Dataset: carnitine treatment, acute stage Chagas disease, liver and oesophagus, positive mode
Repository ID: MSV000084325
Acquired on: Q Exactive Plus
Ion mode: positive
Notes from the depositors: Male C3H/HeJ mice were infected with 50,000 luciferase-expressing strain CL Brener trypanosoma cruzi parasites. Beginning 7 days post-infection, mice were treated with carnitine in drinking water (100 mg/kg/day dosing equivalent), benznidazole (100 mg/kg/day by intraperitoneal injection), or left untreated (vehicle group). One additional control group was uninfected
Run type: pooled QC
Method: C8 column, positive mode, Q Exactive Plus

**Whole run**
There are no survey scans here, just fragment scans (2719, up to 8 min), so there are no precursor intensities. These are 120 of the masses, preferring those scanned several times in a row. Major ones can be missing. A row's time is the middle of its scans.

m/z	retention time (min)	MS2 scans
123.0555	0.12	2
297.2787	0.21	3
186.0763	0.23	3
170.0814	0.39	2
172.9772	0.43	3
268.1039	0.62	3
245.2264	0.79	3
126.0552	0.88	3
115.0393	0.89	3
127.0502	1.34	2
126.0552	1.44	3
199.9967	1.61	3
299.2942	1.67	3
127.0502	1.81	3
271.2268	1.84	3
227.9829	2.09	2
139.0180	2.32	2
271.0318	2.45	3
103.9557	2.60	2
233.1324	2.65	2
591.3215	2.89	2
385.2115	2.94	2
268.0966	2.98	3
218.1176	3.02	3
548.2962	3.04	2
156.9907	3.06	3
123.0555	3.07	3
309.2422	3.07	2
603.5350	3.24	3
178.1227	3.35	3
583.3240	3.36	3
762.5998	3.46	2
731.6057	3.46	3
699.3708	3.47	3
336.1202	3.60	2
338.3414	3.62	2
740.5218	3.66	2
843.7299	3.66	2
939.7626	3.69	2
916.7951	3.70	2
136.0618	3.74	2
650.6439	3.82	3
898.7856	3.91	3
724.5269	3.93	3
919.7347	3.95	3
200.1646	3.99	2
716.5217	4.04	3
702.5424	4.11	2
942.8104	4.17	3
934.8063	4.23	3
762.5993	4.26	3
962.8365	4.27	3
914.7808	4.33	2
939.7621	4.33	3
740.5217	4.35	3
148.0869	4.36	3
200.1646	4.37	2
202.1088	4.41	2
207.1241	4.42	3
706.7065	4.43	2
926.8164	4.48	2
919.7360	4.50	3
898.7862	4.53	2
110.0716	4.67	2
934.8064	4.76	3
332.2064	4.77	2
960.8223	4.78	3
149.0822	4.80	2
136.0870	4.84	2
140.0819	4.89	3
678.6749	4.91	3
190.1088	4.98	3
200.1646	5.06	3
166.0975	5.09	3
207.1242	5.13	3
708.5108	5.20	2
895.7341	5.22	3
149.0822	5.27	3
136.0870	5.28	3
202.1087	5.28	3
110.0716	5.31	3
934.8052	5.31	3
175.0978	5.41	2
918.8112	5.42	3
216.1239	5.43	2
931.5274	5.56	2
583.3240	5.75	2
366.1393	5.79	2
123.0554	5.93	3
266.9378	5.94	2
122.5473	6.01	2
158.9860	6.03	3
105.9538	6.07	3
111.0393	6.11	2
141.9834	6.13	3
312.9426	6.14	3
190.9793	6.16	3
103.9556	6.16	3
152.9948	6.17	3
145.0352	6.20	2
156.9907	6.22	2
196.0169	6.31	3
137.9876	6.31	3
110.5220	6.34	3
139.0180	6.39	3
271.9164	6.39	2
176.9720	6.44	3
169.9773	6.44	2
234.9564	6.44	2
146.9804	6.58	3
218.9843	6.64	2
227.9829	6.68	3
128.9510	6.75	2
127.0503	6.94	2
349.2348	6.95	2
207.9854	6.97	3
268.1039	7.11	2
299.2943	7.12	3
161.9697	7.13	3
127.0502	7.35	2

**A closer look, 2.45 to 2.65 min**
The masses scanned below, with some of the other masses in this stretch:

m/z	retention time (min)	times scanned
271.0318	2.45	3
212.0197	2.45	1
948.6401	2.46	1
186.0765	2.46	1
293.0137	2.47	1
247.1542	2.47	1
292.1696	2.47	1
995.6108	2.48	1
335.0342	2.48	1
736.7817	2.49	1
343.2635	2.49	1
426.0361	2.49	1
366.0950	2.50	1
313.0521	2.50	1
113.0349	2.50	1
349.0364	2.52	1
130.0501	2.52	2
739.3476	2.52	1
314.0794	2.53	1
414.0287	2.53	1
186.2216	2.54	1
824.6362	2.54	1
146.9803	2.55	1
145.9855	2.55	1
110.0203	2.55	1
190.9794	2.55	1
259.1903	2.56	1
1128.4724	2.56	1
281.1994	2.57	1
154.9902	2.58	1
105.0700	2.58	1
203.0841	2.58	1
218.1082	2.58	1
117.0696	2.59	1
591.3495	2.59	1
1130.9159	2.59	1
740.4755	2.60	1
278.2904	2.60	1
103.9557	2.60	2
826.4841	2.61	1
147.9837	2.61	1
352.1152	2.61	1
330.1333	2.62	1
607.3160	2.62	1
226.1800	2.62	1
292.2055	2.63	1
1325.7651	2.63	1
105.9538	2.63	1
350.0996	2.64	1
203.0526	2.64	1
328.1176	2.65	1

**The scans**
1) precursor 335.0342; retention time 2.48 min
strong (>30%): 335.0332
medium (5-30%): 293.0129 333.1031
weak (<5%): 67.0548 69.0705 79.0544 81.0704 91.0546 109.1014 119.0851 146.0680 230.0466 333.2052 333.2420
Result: [M+Na]+ of C12H13ClN4O2S; a weak lead is Sulfaclomide, Cc1nc(C)c(Cl)c(NS(=O)(=O)c2ccc(N)cc2)n1 or something close to it. Another ion of the same compound would help confirm this. Confidence 0.69.
Peak formulas, by exact mass: 335.0332: C12H13ClN4NaO2S+ (precursor); 293.0129: C11H11ClN2NaO2S+ loss of CH2N2; 230.0466: C10H10ClN3Na+ loss of C2H3NO2S; 119.0851: C9H11+; 109.1014: C8H13+; 91.0546: C7H7+; 81.0704: C6H9+; 79.0544: C6H7+; 69.0705: C5H9+; 67.0548: C5H7+

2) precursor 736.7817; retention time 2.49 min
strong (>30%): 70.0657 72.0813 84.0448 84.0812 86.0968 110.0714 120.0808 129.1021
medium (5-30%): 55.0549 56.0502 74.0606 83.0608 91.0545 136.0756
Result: Small ions: 136.0756 C8H10NO+, 129.1021 C6H13N2O+, 120.0808 C8H10N+, 110.0714 C5H8N3+, 91.0545 C7H7+, 86.0968 C5H12N+, 84.0812 C5H10N+, 84.0448 C4H6NO+, 83.0608 C4H7N2+, 74.0606 C3H8NO+, 72.0813 C4H10N+, 70.0657 C4H8N+. Often a marker: 136.0756 (tyrosine immonium), 120.0808 (phenylalanine immonium), 110.0714 (histidine immonium); isomers are possible. No formula scored well. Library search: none.

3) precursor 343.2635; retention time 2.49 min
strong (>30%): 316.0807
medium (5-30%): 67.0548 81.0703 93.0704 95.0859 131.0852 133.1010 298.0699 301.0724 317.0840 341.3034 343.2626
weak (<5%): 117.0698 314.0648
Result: The ion is C23H35O2+. This scan alone may not settle the call. Some main peaks are unassigned, so the spectrum may be mixed.

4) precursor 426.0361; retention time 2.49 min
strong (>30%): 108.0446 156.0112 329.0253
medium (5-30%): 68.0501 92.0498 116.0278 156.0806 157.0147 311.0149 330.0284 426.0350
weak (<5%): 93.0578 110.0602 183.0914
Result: Ion C15H16N5O4S3+, likely [M+H]+ of C15H15N5O4S3; structure open. Confidence 0.98.
Candidates for C15H15N5O4S3 [M+H]+, with the chance of each: Cc1nnc(NS(=O)(=O)c2ccc(NS(=O)(=O)c3ccc(N)cc3)cc2)s1 (in silico), p=0.22; other, p=0.78
Peak formulas, by exact mass: 426.0350: C15H16N5O4S3+ (precursor); 329.0253: C10H11N5O4S2+•; 156.0806: C11H10N+; 156.0112: C6H6NO2S+; 116.0278: C3H6N3S+; 110.0602: C6H8NO+; 108.0446: C6H6NO+; 92.0498: C6H6N+; 68.0501: C4H6N+

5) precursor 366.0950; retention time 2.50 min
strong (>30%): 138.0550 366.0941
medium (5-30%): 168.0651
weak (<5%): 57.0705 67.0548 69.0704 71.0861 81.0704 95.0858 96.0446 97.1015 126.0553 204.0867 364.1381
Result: Small ions: 138.0550 C7H8NO2+, 126.0553 C6H8NO2+, 97.1015 C7H13+, 96.0446 C5H6NO+, 95.0858 C7H11+, 81.0704 C6H9+, 71.0861 C5H11+, 69.0704 C5H9+, 67.0548 C5H7+. No formula scored well. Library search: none.

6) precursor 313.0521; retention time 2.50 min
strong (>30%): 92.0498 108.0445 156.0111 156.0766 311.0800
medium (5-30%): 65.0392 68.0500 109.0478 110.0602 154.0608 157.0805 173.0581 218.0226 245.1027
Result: Comes out with scan 1, and the two masses fit one molecule, C12H13ClN4O2S, as [M+Na]+ there and [M+H]+ here. The ion is then C12H14ClN4O2S+.
Peak formulas, by exact mass: 156.0766: C6H10N3O2+ loss of C6H4ClNS; 156.0111: C6H6NO2S+ loss of C6H8ClN3; 154.0608: C6H8N3O2+ loss of C6H6ClNS; 110.0602: C6H8NO+; 108.0445: C6H6NO+; 92.0498: C6H6N+; 68.0500: C4H6N+; 65.0392: C5H5+

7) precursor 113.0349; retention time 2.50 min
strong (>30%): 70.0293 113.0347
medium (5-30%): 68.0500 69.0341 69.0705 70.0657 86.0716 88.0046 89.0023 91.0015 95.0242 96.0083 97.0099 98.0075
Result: Ion C4H5N2O2+, likely [M+H]+ of C4H4N2O2; structure open.

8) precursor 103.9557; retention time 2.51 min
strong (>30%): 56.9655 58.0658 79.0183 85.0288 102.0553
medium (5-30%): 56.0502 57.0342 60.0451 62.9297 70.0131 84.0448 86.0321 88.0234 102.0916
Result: No formula scored well. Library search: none.

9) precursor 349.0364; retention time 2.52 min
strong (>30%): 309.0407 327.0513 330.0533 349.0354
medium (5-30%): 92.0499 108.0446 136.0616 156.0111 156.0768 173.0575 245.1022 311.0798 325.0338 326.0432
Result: Tentative composition C12H14KN4O4S+. This scan alone may not settle the call.

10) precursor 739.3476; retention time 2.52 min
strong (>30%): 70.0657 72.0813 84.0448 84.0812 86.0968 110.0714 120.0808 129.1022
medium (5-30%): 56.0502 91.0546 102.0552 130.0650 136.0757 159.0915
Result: Small ions: 159.0915 C10H11N2+, 136.0757 C8H10NO+, 130.0650 C9H8N+, 129.1022 C6H13N2O+, 120.0808 C8H10N+, 110.0714 C5H8N3+, 102.0552 C4H8NO2+, 91.0546 C7H7+, 86.0968 C5H12N+, 84.0812 C5H10N+, 84.0448 C4H6NO+, 72.0813 C4H10N+, 70.0657 C4H8N+. Often a marker: 136.0757 (tyrosine immonium), 120.0808 (phenylalanine immonium), 110.0714 (histidine immonium); isomers are possible. No formula scored well. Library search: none.

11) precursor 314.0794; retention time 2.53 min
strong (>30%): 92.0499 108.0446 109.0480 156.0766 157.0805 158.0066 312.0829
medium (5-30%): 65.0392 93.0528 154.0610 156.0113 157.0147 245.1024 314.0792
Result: Small ions: 156.0766 C6H10N3O2+, 154.0610 C6H8N3O2+, 108.0446 C6H6NO+, 92.0499 C6H6N+, 65.0392 C5H5+. No formula scored well. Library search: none.

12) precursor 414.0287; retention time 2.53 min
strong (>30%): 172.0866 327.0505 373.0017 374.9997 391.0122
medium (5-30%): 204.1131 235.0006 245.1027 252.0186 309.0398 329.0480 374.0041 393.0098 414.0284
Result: No formula scored well. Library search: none.

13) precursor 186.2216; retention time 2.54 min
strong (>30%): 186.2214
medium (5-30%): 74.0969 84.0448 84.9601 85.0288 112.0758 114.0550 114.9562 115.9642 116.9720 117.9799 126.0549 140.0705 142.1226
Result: Tentative composition C12H28N+. This scan alone may not settle the call.

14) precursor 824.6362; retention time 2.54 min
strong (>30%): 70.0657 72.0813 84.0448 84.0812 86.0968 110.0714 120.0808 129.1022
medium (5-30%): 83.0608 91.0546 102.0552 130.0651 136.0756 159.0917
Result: Small ions: 159.0917 C10H11N2+, 136.0756 C8H10NO+, 130.0651 C9H8N+, 129.1022 C6H13N2O+, 120.0808 C8H10N+, 110.0714 C5H8N3+, 102.0552 C4H8NO2+, 91.0546 C7H7+, 86.0968 C5H12N+, 84.0812 C5H10N+, 84.0448 C4H6NO+, 83.0608 C4H7N2+, 72.0813 C4H10N+, 70.0657 C4H8N+. Often a marker: 136.0756 (tyrosine immonium), 120.0808 (phenylalanine immonium), 110.0714 (histidine immonium); isomers are possible. No formula scored well. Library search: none.

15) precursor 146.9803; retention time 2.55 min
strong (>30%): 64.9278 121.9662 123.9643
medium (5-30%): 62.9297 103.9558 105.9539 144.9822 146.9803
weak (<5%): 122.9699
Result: Reads as inorganic or metal-containing ion. Confidence 0.80.

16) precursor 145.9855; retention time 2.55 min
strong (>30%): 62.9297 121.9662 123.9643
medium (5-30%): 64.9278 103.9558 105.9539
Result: Reads as inorganic or metal-containing ion. Confidence 0.80.

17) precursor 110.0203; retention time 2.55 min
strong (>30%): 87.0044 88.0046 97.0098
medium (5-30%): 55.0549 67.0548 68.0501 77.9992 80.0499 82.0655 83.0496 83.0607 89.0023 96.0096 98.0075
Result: Reads as inorganic or metal-containing ion. This scan alone may not settle the call. Confidence 0.89.

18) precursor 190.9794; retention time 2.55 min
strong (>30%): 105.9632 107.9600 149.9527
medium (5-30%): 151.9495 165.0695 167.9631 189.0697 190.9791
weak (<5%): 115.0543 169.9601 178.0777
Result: Reads as inorganic or metal-containing ion. Confidence 0.80.

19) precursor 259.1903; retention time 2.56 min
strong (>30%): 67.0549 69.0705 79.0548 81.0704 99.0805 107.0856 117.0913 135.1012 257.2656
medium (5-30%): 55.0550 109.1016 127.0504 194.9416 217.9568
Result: Ion C14H27O4+, likely [M+H]+ of C14H26O4; structure open. Confidence 0.89.
Peak formulas, by exact mass: 135.1012: C6H15O3+ loss of C8H12O; 117.0913: C6H13O2+ loss of C8H14O2; 109.1016: C8H13+ loss of C6H14O4; 107.0856: C8H11+; 99.0805: C6H11O+ loss of C8H16O3; 81.0704: C6H9+ loss of C8H18O4; 79.0548: C6H7+; 69.0705: C5H9+ loss of C9H18O4; 67.0549: C5H7+ loss of C9H20O4; 55.0550: C4H7+

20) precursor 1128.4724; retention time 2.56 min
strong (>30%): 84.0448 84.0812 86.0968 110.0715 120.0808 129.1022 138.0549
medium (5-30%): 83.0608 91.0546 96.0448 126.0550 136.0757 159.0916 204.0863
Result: Small ions: 159.0916 C10H11N2+, 138.0549 C7H8NO2+, 136.0757 C8H10NO+, 129.1022 C6H13N2O+, 126.0550 C6H8NO2+, 120.0808 C8H10N+, 110.0715 C5H8N3+, 96.0448 C5H6NO+, 91.0546 C7H7+, 86.0968 C5H12N+, 84.0812 C5H10N+, 84.0448 C4H6NO+, 83.0608 C4H7N2+. Often a marker: 136.0757 (tyrosine immonium), 120.0808 (phenylalanine immonium), 110.0715 (histidine immonium); isomers are possible. No formula scored well. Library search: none.

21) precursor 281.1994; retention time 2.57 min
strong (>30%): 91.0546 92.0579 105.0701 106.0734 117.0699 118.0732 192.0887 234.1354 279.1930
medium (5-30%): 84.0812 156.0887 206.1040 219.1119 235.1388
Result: Small ions: 117.0699 C9H9+, 105.0701 C8H9+, 91.0546 C7H7+, 84.0812 C5H10N+. Often a marker: 91.0546 (benzyl or tropylium), 84.0812 (lysine or pipecolate immonium); isomers are possible. No formula scored well. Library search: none.

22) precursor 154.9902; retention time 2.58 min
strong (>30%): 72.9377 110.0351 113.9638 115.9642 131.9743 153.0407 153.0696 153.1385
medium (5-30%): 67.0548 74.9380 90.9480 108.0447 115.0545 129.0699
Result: Likely iron adduct ion: FeC4H7N2O+. Confidence 0.94.

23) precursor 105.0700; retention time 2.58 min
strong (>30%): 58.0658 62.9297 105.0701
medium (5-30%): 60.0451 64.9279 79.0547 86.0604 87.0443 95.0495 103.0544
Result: Tentative composition C8H9+. This scan alone may not settle the call.

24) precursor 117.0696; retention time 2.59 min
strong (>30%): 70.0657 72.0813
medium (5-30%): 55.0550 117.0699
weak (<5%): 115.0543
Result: No formula scored well. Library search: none.

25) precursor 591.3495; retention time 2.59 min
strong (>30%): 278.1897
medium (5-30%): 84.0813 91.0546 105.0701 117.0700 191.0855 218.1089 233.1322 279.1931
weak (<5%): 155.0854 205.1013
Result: Small ions: 117.0700 C9H9+, 105.0701 C8H9+, 91.0546 C7H7+, 84.0813 C5H10N+. Often a marker: 91.0546 (benzyl or tropylium); isomers are possible. No formula scored well. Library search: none.

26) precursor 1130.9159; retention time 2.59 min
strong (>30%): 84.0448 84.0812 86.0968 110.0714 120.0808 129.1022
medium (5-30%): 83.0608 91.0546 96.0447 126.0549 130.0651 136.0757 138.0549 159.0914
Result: Small ions: 138.0549 C7H8NO2+, 136.0757 C8H10NO+, 130.0651 C9H8N+, 129.1022 C6H13N2O+, 126.0549 C6H8NO2+, 120.0808 C8H10N+, 110.0714 C5H8N3+, 96.0447 C5H6NO+, 91.0546 C7H7+, 86.0968 C5H12N+, 84.0812 C5H10N+, 84.0448 C4H6NO+, 83.0608 C4H7N2+. Often a marker: 136.0757 (tyrosine immonium), 120.0808 (phenylalanine immonium), 110.0714 (histidine immonium); isomers are possible. No formula scored well. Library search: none.

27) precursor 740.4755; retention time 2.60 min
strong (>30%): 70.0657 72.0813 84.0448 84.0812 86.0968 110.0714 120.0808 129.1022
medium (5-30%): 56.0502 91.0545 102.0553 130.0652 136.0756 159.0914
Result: Small ions: 136.0756 C8H10NO+, 130.0652 C9H8N+, 129.1022 C6H13N2O+, 120.0808 C8H10N+, 110.0714 C5H8N3+, 102.0553 C4H8NO2+, 91.0545 C7H7+, 86.0968 C5H12N+, 84.0812 C5H10N+, 84.0448 C4H6NO+, 72.0813 C4H10N+, 70.0657 C4H8N+. Often a marker: 136.0756 (tyrosine immonium), 120.0808 (phenylalanine immonium), 110.0714 (histidine immonium); isomers are possible. No formula scored well. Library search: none.

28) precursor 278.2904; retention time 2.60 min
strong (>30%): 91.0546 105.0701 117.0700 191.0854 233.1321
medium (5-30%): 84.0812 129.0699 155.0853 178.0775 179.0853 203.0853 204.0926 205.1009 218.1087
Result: No formula scored well. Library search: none.

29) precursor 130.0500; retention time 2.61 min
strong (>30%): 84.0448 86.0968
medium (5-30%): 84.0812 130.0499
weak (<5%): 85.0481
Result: [M+H]+ of C5H7NO3; probably Pyroglutamic acid, O=C1CCC(C(=O)O)N1 or a near isomer. Confidence 0.77.
Candidates for C5H7NO3 [M+H]+, with the chance of each: Pyroglutamic acid, O=C1CCC(C(=O)O)N1, p=0.39; 4-hydroxy-2,3-dihydro-1H-pyrrole-2-carboxylic acid, O=C(O)C1CC(O)=CN1, p=0.03; other, p=0.58
Peak formulas, by exact mass: 130.0499: C5H8NO3+ (precursor); 84.0448: C4H6NO+ loss of CH2O2

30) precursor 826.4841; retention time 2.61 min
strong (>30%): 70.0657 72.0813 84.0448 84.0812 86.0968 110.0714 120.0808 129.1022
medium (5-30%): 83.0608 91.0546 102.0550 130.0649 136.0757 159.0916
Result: Small ions: 159.0916 C10H11N2+, 136.0757 C8H10NO+, 129.1022 C6H13N2O+, 120.0808 C8H10N+, 110.0714 C5H8N3+, 102.0550 C4H8NO2+, 91.0546 C7H7+, 86.0968 C5H12N+, 84.0812 C5H10N+, 84.0448 C4H6NO+, 83.0608 C4H7N2+, 72.0813 C4H10N+, 70.0657 C4H8N+. Often a marker: 136.0757 (tyrosine immonium), 120.0808 (phenylalanine immonium), 110.0714 (histidine immonium); isomers are possible. No formula scored well. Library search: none.

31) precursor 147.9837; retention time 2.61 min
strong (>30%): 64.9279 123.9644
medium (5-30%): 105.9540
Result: Reads as inorganic or metal-containing ion. Confidence 0.80.

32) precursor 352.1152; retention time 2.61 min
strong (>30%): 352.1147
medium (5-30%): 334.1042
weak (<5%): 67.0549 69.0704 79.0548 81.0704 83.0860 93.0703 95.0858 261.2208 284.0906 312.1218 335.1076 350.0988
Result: Tentative composition C18H19NNaO5+.

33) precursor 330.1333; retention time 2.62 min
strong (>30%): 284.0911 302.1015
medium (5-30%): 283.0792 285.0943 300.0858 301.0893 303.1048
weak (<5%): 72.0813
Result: The ion is C18H20NO5+.

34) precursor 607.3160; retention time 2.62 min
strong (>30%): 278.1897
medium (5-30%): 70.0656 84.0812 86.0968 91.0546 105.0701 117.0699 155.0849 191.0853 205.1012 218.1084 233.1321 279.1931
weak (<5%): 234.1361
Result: Small ions: 117.0699 C9H9+, 105.0701 C8H9+, 91.0546 C7H7+, 86.0968 C5H12N+, 84.0812 C5H10N+, 70.0656 C4H8N+. Often a marker: 91.0546 (benzyl or tropylium), 84.0812 (lysine or pipecolate immonium); isomers are possible. No formula scored well. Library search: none.

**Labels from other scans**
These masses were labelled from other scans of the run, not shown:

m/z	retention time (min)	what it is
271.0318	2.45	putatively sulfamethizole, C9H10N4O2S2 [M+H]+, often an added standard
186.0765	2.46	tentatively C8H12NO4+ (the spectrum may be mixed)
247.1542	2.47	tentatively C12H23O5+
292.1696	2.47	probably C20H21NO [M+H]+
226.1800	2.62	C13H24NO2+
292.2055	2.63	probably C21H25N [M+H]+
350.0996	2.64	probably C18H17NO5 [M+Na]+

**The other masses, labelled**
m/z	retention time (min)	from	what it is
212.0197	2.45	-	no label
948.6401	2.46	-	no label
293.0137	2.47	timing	probably [M+Na]+ of the molecule that gives 271.0318 (putatively sulfamethizole), often an added standard
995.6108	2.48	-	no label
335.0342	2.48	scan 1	tentatively Sulfaclomide or an isomer, C12H13ClN4O2S [M+Na]+
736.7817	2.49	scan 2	no label
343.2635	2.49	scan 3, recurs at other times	probably C23H35O2+ (the spectrum may be mixed) (perhaps background, or a peak's tail)
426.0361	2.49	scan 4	probably C15H15N5O4S3 [M+H]+
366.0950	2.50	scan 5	no label
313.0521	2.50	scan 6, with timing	probably [M+H]+ of the molecule that gives 335.0342 (tentatively Sulfaclomide or an isomer)
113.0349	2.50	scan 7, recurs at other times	probably C4H4N2O2 [M+H]+ (perhaps background, or a peak's tail)
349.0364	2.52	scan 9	tentatively C12H14KN4O4S+
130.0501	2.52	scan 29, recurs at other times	likely Pyroglutamic acid or an isomer, C5H7NO3 [M+H]+ (perhaps background, or a peak's tail)
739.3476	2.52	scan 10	no label
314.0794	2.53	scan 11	no label
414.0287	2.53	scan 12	no label
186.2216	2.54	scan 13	tentatively C12H28N+
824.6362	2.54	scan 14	no label
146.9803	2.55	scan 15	probably an inorganic or metal-containing ion
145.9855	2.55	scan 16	probably an inorganic or metal-containing ion
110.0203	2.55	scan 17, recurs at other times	probably an inorganic or metal-containing ion (perhaps background, or a peak's tail)
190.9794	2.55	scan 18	probably an inorganic or metal-containing ion
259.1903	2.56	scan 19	probably C14H26O4 [M+H]+
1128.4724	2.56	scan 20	no label
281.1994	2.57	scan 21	no label
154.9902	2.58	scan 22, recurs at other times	probably an iron adduct ion (perhaps background, or a peak's tail)
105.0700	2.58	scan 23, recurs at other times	tentatively C8H9+ (perhaps background, or a peak's tail)
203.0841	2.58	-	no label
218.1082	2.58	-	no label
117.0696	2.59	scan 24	no label
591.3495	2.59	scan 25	no label
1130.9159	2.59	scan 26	no label
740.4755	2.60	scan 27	no label
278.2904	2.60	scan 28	no label
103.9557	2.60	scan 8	no label
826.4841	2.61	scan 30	no label
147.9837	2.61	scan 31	probably an inorganic or metal-containing ion
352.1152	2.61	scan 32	tentatively C18H19NNaO5+
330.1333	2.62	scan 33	probably C18H20NO5+
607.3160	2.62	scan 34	no label
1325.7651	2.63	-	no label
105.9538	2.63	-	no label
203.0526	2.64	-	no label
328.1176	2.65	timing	probably [M+H]+ of the molecule that gives 350.0996 (C18H17NO5)

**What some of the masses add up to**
- At 2.45 min, 2 masses probably come from one molecule, putatively sulfamethizole (C9H10N4O2S2), often an added standard: 271.0318 [M+H]+ and 293.0137 [M+Na]+.
- At 2.48 min, 2 masses probably come from one molecule, tentatively Sulfaclomide or an isomer (C12H13ClN4O2S): 335.0342 [M+Na]+ and 313.0521 [M+H]+.
- At 2.64 min, 2 masses probably come from one molecule, C18H17NO5: 350.0996 [M+Na]+ and 328.1176 [M+H]+.